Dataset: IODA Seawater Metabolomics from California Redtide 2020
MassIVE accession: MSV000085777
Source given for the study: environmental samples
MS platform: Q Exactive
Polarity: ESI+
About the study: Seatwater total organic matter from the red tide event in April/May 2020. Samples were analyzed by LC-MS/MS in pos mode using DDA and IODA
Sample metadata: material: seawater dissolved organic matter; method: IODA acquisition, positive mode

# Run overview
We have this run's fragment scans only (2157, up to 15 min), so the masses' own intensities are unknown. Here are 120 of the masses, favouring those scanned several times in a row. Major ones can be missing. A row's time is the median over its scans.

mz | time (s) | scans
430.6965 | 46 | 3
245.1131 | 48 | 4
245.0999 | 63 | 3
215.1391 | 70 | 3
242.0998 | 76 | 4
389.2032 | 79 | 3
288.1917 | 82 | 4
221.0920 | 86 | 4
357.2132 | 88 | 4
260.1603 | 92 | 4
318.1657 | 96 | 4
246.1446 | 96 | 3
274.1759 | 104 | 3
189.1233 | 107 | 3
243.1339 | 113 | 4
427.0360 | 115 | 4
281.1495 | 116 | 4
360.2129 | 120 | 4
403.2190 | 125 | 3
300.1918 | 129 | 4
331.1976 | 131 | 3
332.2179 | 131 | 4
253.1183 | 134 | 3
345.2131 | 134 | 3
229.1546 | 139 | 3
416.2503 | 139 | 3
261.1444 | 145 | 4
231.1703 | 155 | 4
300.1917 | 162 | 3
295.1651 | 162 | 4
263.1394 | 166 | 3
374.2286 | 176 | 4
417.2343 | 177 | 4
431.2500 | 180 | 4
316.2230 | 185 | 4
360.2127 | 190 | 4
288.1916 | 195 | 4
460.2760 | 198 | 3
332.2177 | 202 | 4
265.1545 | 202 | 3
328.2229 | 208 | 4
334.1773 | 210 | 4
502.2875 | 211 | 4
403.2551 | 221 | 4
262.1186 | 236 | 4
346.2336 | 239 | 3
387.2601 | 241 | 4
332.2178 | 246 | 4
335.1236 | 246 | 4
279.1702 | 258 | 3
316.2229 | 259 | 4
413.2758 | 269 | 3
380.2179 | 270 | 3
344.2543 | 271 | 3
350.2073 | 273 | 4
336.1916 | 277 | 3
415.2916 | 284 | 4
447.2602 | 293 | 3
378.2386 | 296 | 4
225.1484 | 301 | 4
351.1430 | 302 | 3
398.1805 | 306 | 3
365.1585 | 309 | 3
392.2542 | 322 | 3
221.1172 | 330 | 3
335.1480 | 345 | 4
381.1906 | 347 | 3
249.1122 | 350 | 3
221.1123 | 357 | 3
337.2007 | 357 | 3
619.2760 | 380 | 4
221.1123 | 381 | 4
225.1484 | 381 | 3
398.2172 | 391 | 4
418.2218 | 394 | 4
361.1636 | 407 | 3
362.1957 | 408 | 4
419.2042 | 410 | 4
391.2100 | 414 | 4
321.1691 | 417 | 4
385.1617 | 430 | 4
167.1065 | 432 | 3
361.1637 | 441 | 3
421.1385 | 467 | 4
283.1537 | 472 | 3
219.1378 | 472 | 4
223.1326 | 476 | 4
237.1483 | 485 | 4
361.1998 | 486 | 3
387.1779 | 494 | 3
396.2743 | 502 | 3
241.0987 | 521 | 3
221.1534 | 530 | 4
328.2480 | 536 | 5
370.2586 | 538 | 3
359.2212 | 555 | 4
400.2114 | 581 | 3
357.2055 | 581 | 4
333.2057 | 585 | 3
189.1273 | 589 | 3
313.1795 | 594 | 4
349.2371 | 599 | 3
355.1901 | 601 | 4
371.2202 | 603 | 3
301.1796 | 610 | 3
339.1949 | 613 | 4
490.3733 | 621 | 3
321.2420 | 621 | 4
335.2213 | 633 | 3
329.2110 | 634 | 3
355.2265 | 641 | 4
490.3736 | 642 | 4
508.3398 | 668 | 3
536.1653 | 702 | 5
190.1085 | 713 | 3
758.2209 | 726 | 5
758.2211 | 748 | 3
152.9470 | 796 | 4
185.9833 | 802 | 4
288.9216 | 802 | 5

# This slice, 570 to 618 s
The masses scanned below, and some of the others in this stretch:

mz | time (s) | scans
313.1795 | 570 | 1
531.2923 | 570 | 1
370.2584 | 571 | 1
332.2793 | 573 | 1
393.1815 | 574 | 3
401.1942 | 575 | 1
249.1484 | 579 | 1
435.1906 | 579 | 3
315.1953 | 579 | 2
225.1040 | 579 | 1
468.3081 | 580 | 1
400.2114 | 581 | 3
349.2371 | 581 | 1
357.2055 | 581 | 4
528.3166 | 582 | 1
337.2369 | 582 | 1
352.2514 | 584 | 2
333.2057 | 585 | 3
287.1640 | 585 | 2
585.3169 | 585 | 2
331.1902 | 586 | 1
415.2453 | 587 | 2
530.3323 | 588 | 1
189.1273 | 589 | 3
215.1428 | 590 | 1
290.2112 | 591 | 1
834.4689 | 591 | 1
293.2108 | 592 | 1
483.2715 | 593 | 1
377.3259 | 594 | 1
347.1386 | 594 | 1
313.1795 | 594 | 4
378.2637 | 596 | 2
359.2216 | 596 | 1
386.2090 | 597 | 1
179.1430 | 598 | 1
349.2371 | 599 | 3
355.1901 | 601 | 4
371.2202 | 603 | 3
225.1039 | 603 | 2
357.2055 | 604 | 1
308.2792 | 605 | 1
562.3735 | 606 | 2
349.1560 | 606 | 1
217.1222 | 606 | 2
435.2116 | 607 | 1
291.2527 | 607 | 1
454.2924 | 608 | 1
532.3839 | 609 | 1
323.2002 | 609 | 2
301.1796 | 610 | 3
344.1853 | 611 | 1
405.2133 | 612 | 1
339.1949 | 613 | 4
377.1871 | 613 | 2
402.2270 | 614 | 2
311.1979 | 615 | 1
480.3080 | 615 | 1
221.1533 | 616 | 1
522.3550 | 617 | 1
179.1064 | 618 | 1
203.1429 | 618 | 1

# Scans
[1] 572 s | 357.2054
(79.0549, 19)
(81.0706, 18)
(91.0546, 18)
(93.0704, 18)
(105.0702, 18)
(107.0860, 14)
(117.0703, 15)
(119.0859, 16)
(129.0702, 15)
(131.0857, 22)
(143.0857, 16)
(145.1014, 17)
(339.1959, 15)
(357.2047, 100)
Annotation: The ion is C22H29O4+.
Annotated peaks:
- 357.2047 = precursor
- 339.1959 = C22H27O3+ loss of H2O
- 145.1014 = C11H13+
- 143.0857 = C11H11+
- 131.0857 = C10H11+
- 129.0702 = C10H9+
- 119.0859 = C9H11+
- 117.0703 = C9H9+
- 107.0860 = C8H11+
- 105.0702 = C8H9+
- 93.0704 = C7H9+
- 91.0546 = C7H7+
- 81.0706 = C6H9+
- 79.0549 = C6H7+

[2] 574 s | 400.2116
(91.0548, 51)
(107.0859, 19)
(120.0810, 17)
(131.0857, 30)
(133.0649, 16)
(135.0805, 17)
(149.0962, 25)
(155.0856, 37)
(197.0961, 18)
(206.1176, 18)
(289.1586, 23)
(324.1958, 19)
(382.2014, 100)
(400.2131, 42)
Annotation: The ion is C23H30NO5+.
Annotated peaks:
- 400.2131 = precursor
- 382.2014 = C23H28NO4+ loss of H2O
- 324.1958 = C21H26NO2+ loss of C2H4O3
- 289.1586 = C21H21O+
- 206.1176 = C12H16NO2+
- 197.0961 = C14H13O+
- 155.0856 = C12H11+
- 149.0962 = C10H13O+
- 135.0805 = C9H11O+
- 133.0649 = C9H9O+
- 131.0857 = C10H11+
- 120.0810 = C8H10N+
- 107.0859 = C8H11+
- 91.0548 = C7H7+

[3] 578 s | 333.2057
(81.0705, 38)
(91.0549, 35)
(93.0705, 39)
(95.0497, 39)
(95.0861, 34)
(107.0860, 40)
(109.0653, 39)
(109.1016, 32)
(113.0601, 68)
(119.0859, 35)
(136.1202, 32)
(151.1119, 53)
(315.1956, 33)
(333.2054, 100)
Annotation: The ion is C20H29O4+.
Annotated peaks:
- 333.2054 = precursor
- 315.1956 = C20H27O3+ loss of H2O
- 151.1119 = C10H15O+
- 119.0859 = C9H11+
- 113.0601 = C6H9O2+
- 109.1016 = C8H13+
- 109.0653 = C7H9O+
- 107.0860 = C8H11+
- 95.0861 = C7H11+
- 95.0497 = C6H7O+
- 93.0705 = C7H9+
- 91.0549 = C7H7+
- 81.0705 = C6H9+

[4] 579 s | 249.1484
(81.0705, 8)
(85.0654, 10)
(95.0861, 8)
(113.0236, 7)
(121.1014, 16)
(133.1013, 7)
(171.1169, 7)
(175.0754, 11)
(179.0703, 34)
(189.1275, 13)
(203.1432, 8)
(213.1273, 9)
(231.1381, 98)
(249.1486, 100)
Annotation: Ion C15H21O3+, likely [M+H]+ of C15H20O3; structure open.
Annotated peaks:
- 249.1486 = precursor
- 231.1381 = C15H19O2+ loss of H2O
- 213.1273 = C15H17O+ loss of 2 H2O
- 203.1432 = C14H19O+ loss of CH2O2
- 189.1275 = C13H17O+ loss of C2H4O2
- 179.0703 = C10H11O3+ loss of C5H10
- 175.0754 = C11H11O2+ loss of C4H10O
- 171.1169 = C13H15+ loss of C2H6O3
- 133.1013 = C10H13+
- 121.1014 = C9H13+
- 113.0236 = C5H5O3+
- 95.0861 = C7H11+
- 85.0654 = C5H9O+
- 81.0705 = C6H9+

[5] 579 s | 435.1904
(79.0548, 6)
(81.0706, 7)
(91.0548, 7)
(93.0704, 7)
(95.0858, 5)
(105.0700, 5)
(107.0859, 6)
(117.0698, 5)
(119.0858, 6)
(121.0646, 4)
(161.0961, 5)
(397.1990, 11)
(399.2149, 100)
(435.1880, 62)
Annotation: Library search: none. No formula scored well. Precursor loses HCl to 399.2149. Low-mass fragments fit 119.0858 C9H11+, 117.0698 C9H9+, 107.0859 C8H11+, 105.0700 C8H9+, 93.0704 C7H9+, 91.0548 C7H7+, 79.0548 C6H7+.

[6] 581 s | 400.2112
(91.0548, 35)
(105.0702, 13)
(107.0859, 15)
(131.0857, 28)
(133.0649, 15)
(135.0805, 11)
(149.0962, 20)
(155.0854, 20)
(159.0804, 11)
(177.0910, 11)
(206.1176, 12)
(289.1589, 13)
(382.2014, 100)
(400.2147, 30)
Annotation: The ion is C23H30NO5+.
Annotated peaks:
- 400.2147 = precursor
- 382.2014 = C23H28NO4+ loss of H2O
- 289.1589 = C21H21O+
- 206.1176 = C12H16NO2+
- 177.0910 = C11H13O2+
- 159.0804 = C11H11O+
- 155.0854 = C12H11+
- 149.0962 = C10H13O+
- 135.0805 = C9H11O+
- 133.0649 = C9H9O+
- 131.0857 = C10H11+
- 107.0859 = C8H11+
- 105.0702 = C8H9+
- 91.0548 = C7H7+

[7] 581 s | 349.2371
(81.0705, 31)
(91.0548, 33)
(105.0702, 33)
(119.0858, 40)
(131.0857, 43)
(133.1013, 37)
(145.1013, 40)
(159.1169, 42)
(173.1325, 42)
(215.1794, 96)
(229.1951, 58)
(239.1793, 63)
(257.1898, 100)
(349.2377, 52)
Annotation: The ion is C21H33O4+.
Annotated peaks:
- 349.2377 = precursor
- 257.1898 = C18H25O+ loss of C3H8O3
- 239.1793 = C18H23+
- 229.1951 = C17H25+
- 215.1794 = C16H23+
- 173.1325 = C13H17+
- 159.1169 = C12H15+
- 145.1013 = C11H13+
- 133.1013 = C10H13+
- 131.0857 = C10H11+
- 119.0858 = C9H11+
- 105.0702 = C8H9+
- 91.0548 = C7H7+
- 81.0705 = C6H9+

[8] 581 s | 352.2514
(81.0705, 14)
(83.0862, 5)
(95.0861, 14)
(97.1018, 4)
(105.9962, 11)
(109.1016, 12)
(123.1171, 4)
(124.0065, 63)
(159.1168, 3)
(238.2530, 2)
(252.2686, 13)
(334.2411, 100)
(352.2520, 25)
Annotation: Ion C17H38NO4S+, likely [M+H]+ of C17H37NO4S; structure open. Likely class: Organic sulfonic acids and derivatives.
Annotated peaks:
- 352.2520 = precursor
- 334.2411 = C17H36NO3S+ loss of H2O
- 252.2686 = C17H34N+
- 124.0065 = C2H6NO3S+
- 123.1171 = C9H15+
- 109.1016 = C8H13+
- 105.9962 = C2H4NO2S+
- 97.1018 = C7H13+
- 95.0861 = C7H11+
- 83.0862 = C6H11+
- 81.0705 = C6H9+

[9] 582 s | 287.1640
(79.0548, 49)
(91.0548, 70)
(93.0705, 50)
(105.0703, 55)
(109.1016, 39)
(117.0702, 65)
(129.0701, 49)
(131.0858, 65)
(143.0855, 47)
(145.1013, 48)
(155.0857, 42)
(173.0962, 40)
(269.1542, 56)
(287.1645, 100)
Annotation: The ion is C18H23O3+.
Annotated peaks:
- 287.1645 = precursor
- 269.1542 = C18H21O2+ loss of H2O
- 173.0962 = C12H13O+
- 155.0857 = C12H11+
- 145.1013 = C11H13+
- 143.0855 = C11H11+
- 131.0858 = C10H11+
- 129.0701 = C10H9+
- 117.0702 = C9H9+
- 109.1016 = C8H13+
- 105.0703 = C8H9+
- 93.0705 = C7H9+
- 91.0548 = C7H7+
- 79.0548 = C6H7+

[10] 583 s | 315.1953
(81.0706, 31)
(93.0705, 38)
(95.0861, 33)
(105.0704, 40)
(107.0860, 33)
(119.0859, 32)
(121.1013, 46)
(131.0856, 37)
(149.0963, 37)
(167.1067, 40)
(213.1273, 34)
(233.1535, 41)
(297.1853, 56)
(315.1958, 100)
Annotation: The ion is C20H27O3+.
Annotated peaks:
- 315.1958 = precursor
- 297.1853 = C20H25O2+ loss of H2O
- 233.1535 = C15H21O2+ loss of C5H6O
- 213.1273 = C15H17O+
- 167.1067 = C10H15O2+
- 149.0963 = C10H13O+
- 131.0856 = C10H11+
- 121.1013 = C9H13+
- 119.0859 = C9H11+
- 107.0860 = C8H11+
- 105.0704 = C8H9+
- 95.0861 = C7H11+
- 93.0705 = C7H9+
- 81.0706 = C6H9+

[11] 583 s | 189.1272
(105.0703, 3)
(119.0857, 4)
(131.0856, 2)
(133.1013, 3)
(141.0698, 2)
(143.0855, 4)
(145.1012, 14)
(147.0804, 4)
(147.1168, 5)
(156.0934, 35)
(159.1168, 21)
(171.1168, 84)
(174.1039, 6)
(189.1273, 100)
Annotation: The ion is C13H17O+.
Annotated peaks:
- 189.1273 = precursor
- 171.1168 = C13H15+ loss of H2O
- 159.1168 = C12H15+ loss of CH2O
- 156.0934 = C12H12+•
- 147.1168 = C11H15+ loss of C2H2O
- 147.0804 = C10H11O+ loss of C3H6
- 145.1012 = C11H13+ loss of C2H4O
- 143.0855 = C11H11+ loss of C2H6O
- 119.0857 = C9H11+ loss of C4H6O

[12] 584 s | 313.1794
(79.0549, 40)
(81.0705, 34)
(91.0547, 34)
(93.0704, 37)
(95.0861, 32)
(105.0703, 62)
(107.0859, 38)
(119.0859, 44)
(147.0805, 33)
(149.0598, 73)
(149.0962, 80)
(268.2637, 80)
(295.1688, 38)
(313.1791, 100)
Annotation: The ion is C20H25O3+.
Annotated peaks:
- 313.1791 = precursor
- 295.1688 = C20H23O2+ loss of H2O
- 149.0962 = C10H13O+
- 149.0598 = C9H9O2+
- 147.0805 = C10H11O+
- 119.0859 = C9H11+
- 107.0859 = C8H11+
- 105.0703 = C8H9+
- 95.0861 = C7H11+
- 93.0704 = C7H9+
- 91.0547 = C7H7+
- 81.0705 = C6H9+
- 79.0549 = C6H7+

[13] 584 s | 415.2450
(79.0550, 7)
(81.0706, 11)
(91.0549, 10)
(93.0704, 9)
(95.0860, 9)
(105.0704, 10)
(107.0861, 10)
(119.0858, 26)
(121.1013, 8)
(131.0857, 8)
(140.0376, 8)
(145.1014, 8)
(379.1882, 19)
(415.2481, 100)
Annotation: Ion C23H36NaO5+, likely [M+Na]+ of C23H36O5; structure open. A better scan would help confirm this.
Annotated peaks:
- 415.2481 = precursor
- 145.1014 = C11H13+
- 131.0857 = C10H11+
- 121.1013 = C9H13+
- 119.0858 = C9H11+
- 107.0861 = C8H11+
- 105.0704 = C8H9+
- 95.0860 = C7H11+
- 93.0704 = C7H9+
- 91.0549 = C7H7+
- 81.0706 = C6H9+
- 79.0550 = C6H7+

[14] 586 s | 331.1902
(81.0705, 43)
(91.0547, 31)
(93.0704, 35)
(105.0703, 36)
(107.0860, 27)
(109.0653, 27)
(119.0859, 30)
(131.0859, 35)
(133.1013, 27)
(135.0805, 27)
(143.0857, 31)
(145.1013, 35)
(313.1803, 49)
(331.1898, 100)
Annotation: The ion is C20H27O4+.
Annotated peaks:
- 331.1898 = precursor
- 313.1803 = C20H25O3+ loss of H2O
- 145.1013 = C11H13+
- 143.0857 = C11H11+
- 135.0805 = C9H11O+
- 133.1013 = C10H13+
- 131.0859 = C10H11+
- 119.0859 = C9H11+
- 109.0653 = C7H9O+
- 107.0860 = C8H11+
- 105.0703 = C8H9+
- 93.0704 = C7H9+
- 91.0547 = C7H7+
- 81.0705 = C6H9+

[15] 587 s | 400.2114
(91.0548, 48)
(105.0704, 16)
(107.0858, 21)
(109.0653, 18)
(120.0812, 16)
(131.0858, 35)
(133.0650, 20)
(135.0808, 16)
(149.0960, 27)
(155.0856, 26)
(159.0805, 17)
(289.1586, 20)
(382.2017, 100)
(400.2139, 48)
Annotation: The ion is C23H30NO5+.
Annotated peaks:
- 400.2139 = precursor
- 382.2017 = C23H28NO4+ loss of H2O
- 289.1586 = C21H21O+
- 159.0805 = C11H11O+
- 155.0856 = C12H11+
- 149.0960 = C10H13O+
- 135.0808 = C9H11O+
- 133.0650 = C9H9O+
- 131.0858 = C10H11+
- 120.0812 = C8H10N+
- 109.0653 = C7H9O+
- 107.0858 = C8H11+
- 105.0704 = C8H9+
- 91.0548 = C7H7+

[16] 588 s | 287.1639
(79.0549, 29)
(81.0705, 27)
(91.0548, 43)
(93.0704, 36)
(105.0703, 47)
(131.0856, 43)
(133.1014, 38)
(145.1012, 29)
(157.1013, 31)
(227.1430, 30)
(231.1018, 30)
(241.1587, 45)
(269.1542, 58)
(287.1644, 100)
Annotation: The ion is C18H23O3+.
Annotated peaks:
- 287.1644 = precursor
- 269.1542 = C18H21O2+ loss of H2O
- 241.1587 = C17H21O+ loss of CH2O2
- 231.1018 = C14H15O3+ loss of C4H8
- 227.1430 = C16H19O+ loss of C2H4O2
- 157.1013 = C12H13+
- 145.1012 = C11H13+
- 133.1014 = C10H13+
- 131.0856 = C10H11+
- 105.0703 = C8H9+
- 93.0704 = C7H9+
- 91.0548 = C7H7+
- 81.0705 = C6H9+
- 79.0549 = C6H7+

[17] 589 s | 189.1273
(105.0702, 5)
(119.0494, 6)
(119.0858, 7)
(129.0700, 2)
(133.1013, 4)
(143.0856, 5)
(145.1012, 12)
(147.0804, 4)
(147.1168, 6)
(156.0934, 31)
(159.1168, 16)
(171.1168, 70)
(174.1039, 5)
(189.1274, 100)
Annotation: The ion is C13H17O+.
Annotated peaks:
- 189.1274 = precursor
- 171.1168 = C13H15+ loss of H2O
- 159.1168 = C12H15+ loss of CH2O
- 156.0934 = C12H12+•
- 147.1168 = C11H15+ loss of C2H2O
- 147.0804 = C10H11O+ loss of C3H6
- 145.1012 = C11H13+ loss of C2H4O
- 143.0856 = C11H11+ loss of C2H6O
- 133.1013 = C10H13+ loss of C3H4O
- 119.0858 = C9H11+ loss of C4H6O
- 119.0494 = C8H7O+ loss of C5H10
- 105.0702 = C8H9+ loss of C5H8O

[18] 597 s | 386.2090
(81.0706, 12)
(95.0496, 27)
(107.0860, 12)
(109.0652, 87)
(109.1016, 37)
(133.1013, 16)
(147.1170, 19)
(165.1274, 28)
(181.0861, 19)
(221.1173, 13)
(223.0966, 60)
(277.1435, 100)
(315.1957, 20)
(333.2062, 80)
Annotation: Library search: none. Tentative formulas, best first: C19H33NO5P+, score 0.46. Low-mass fragments fit 165.1274 C11H17O+, 147.1170 C11H15+, 133.1013 C10H13+, 109.1016 C8H13+, 109.0652 C7H9O+, 107.0860 C8H11+, 95.0496 C6H7O+.

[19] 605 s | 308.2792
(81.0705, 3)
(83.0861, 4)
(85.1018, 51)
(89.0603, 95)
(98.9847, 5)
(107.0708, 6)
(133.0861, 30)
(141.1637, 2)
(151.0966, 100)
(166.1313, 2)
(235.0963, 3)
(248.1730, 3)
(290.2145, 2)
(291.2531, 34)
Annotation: Tentatively 2-[2-(2-decoxyethoxy)ethoxy]ethanol, CCCCCCCCCCOCCOCCOCCO or a related isomer (C16H34O4, [M+NH4]+). Likely class: Organooxygen compounds.
Annotated peaks:
- 291.2531 = C16H35O4+ loss of NH3
- 151.0966 = C6H15O4+
- 107.0708 = C4H11O3+
- 85.1018 = C6H13+

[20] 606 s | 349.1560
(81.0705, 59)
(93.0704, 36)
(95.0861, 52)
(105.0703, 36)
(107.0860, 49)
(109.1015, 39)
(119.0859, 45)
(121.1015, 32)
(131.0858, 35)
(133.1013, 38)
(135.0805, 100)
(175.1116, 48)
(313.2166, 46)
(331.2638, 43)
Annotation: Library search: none. Tentative formulas, best first: C19H26O4P+, score 0.22. Low-mass fragments fit 135.0805 C9H11O+, 133.1013 C10H13+, 131.0858 C10H11+, 121.1015 C9H13+, 119.0859 C9H11+, 109.1015 C8H13+, 107.0860 C8H11+, 105.0703 C8H9+, 95.0861 C7H11+, 93.0704 C7H9+, 81.0705 C6H9+.

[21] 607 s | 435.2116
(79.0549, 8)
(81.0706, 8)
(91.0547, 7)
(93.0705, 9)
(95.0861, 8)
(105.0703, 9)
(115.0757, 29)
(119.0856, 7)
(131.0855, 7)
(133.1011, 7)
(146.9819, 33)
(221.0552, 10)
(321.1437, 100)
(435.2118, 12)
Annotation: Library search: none. No formula scored well. Low-mass fragments fit 133.1011 C10H13+, 131.0855 C10H11+, 119.0856 C9H11+, 115.0757 C6H11O2+, 105.0703 C8H9+, 95.0861 C7H11+, 93.0705 C7H9+, 91.0547 C7H7+.

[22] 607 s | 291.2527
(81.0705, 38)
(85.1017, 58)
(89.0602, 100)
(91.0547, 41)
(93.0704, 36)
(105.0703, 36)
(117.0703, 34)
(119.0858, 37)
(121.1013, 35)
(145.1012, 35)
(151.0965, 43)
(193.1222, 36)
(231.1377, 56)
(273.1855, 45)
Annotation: Comes out with scan 19, and the two masses fit one molecule, C16H34O4, as [M+NH4]+ there and [M+H]+ here. So this ion is probably C16H35O4+.
Candidates for C16H34O4 [M+H]+, with the chance of each:
- 2-[2-(2-decoxyethoxy)ethoxy]ethanol, CCCCCCCCCCOCCOCCOCCO: 12%
- 5-(2-hydroxybutyl)-5-(3-hydroxypropyl)nonane-3,6-diol, CCCC(O)C(CCCO)(CC(O)CC)CC(O)CC: 3%
- something else: 85%
Annotated peaks:
- 151.0965 = C6H15O4+
- 121.1013 = C9H13+
- 119.0858 = C9H11+
- 105.0703 = C8H9+
- 93.0704 = C7H9+
- 91.0547 = C7H7+
- 85.1017 = C6H13+
- 81.0705 = C6H9+

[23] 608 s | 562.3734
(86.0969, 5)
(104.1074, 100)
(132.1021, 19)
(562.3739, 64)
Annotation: Ion formula probably C32H52NO7+. Likely class: Glycerolipids.
Annotated peaks:
- 562.3739 = precursor
- 132.1021 = C6H14NO2+
- 104.1074 = C5H14NO+
- 86.0969 = C5H12N+

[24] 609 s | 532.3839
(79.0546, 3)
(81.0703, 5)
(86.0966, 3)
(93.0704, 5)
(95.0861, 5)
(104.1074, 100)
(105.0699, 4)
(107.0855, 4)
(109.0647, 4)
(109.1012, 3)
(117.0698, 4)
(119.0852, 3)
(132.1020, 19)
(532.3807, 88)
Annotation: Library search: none. Tentative formulas, best first: C28H54NO8+, score 0.84. If C28H54NO8+: assigned ions: 105.0699 C8H9+, 95.0861 C7H11+, 93.0704 C7H9+, 81.0703 C6H9+.

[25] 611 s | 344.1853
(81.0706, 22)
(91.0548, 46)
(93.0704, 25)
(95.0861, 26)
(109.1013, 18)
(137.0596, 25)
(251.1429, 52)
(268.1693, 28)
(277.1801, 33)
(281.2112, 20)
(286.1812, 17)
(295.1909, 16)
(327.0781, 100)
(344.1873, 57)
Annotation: Ion formula probably C20H26NO4+. A better scan would help confirm this.
Annotated peaks:
- 344.1873 = precursor
- 286.1812 = C18H24NO2+ loss of C2H2O2
- 277.1801 = C17H25O3+ loss of C3HNO
- 268.1693 = C18H22NO+ loss of C2H4O3
- 251.1429 = C18H19O+ loss of C2H7NO3
- 137.0596 = C8H9O2+
- 109.1013 = C8H13+
- 95.0861 = C7H11+
- 93.0704 = C7H9+
- 91.0548 = C7H7+
- 81.0706 = C6H9+

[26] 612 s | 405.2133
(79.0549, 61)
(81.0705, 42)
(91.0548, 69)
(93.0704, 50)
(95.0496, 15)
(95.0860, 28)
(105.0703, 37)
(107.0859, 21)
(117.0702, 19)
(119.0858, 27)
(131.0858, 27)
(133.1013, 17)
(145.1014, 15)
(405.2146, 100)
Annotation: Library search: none. No formula scored well. Low-mass fragments fit 145.1014 C11H13+, 133.1013 C10H13+, 131.0858 C10H11+, 119.0858 C9H11+, 117.0702 C9H9+, 107.0859 C8H11+, 105.0703 C8H9+, 95.0860 C7H11+, 95.0496 C6H7O+, 93.0704 C7H9+, 91.0548 C7H7+, 81.0705 C6H9+.

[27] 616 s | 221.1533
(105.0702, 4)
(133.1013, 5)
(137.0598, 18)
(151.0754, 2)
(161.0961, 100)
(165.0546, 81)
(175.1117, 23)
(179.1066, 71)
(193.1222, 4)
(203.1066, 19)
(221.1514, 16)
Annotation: Ion C14H21O2+, likely [M+H]+ of C14H20O2; structure open.
Annotated peaks:
- 221.1514 = precursor
- 193.1222 = C12H17O2+ loss of C2H4
- 179.1066 = C11H15O2+ loss of C3H6
- 175.1117 = C12H15O+ loss of C2H6O
- 161.0961 = C11H13O+ loss of C3H8O
- 137.0598 = C8H9O2+ loss of C6H12
- 133.1013 = C10H13+ loss of C4H8O2
- 105.0702 = C8H9+

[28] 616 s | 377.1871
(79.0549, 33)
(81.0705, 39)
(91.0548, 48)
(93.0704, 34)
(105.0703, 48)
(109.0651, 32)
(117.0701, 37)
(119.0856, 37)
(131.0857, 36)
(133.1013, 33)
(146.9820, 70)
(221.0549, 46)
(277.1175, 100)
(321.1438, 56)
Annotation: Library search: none. No formula scored well. Low-mass fragments fit 133.1013 C10H13+, 131.0857 C10H11+, 119.0856 C9H11+, 117.0701 C9H9+, 109.0651 C7H9O+, 105.0703 C8H9+, 93.0704 C7H9+, 91.0548 C7H7+, 81.0705 C6H9+, 79.0549 C6H7+.

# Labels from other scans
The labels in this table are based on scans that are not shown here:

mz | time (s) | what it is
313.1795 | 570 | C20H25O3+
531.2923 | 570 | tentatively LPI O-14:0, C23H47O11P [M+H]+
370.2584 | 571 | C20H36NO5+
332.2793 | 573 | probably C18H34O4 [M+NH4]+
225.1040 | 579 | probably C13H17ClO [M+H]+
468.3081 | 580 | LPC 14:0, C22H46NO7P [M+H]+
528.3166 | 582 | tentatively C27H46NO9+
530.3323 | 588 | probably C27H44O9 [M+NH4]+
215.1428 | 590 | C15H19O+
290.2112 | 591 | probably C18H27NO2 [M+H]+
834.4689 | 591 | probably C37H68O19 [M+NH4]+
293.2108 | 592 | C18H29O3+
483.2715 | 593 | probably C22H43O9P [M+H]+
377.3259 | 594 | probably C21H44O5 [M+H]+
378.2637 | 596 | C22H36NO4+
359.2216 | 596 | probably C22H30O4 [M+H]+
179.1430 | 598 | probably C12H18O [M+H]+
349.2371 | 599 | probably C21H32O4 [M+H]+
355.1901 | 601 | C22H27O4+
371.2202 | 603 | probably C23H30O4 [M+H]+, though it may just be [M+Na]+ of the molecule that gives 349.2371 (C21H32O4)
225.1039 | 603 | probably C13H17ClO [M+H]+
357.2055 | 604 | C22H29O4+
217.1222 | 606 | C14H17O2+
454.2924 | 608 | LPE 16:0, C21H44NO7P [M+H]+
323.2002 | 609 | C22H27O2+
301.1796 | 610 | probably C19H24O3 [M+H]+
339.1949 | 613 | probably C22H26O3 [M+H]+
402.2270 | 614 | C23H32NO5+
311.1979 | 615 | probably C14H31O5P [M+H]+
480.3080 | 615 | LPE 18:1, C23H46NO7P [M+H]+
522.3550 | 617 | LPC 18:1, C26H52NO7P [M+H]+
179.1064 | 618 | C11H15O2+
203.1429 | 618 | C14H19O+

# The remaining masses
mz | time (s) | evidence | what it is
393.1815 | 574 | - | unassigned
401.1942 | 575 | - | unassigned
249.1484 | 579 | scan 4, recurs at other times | probably C15H20O3 [M+H]+ (perhaps background, or a peak's tail)
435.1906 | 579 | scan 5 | unassigned
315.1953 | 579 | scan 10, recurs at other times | C20H27O3+ (perhaps background, or a peak's tail)
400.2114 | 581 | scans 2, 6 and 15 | C23H30NO5+
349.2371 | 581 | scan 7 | C21H33O4+
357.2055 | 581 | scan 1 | C22H29O4+
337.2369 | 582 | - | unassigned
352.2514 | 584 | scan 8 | probably C17H37NO4S [M+H]+
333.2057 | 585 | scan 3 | C20H29O4+
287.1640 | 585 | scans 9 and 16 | C18H23O3+
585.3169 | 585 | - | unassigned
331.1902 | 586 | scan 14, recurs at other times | C20H27O4+ (perhaps background, or a peak's tail)
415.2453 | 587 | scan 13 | probably C23H36O5 [M+Na]+
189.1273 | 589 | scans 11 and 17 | C13H17O+
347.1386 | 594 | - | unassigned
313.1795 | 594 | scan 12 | C20H25O3+
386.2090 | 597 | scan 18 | unassigned
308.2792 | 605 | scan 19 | tentatively 2-[2-(2-decoxyethoxy)ethoxy]ethanol or an isomer, C16H34O4 [M+NH4]+, usually a lab contaminant
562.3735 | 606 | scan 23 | tentatively C32H52NO7+
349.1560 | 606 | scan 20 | unassigned
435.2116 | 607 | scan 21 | unassigned
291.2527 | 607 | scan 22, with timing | probably [M+H]+ of the molecule that gives 308.2792 (tentatively 2-[2-(2-decoxyethoxy)ethoxy]ethanol or an isomer), usually a lab contaminant
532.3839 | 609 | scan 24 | unassigned
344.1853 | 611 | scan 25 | tentatively C20H26NO4+
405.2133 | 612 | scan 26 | unassigned
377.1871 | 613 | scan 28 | unassigned
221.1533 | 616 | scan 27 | probably C14H20O2 [M+H]+

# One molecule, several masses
- At 605 s, 2 masses probably come from one molecule, tentatively 2-[2-(2-decoxyethoxy)ethoxy]ethanol or an isomer (C16H34O4), usually a lab contaminant: 308.2792 [M+NH4]+ and 291.2527 [M+H]+.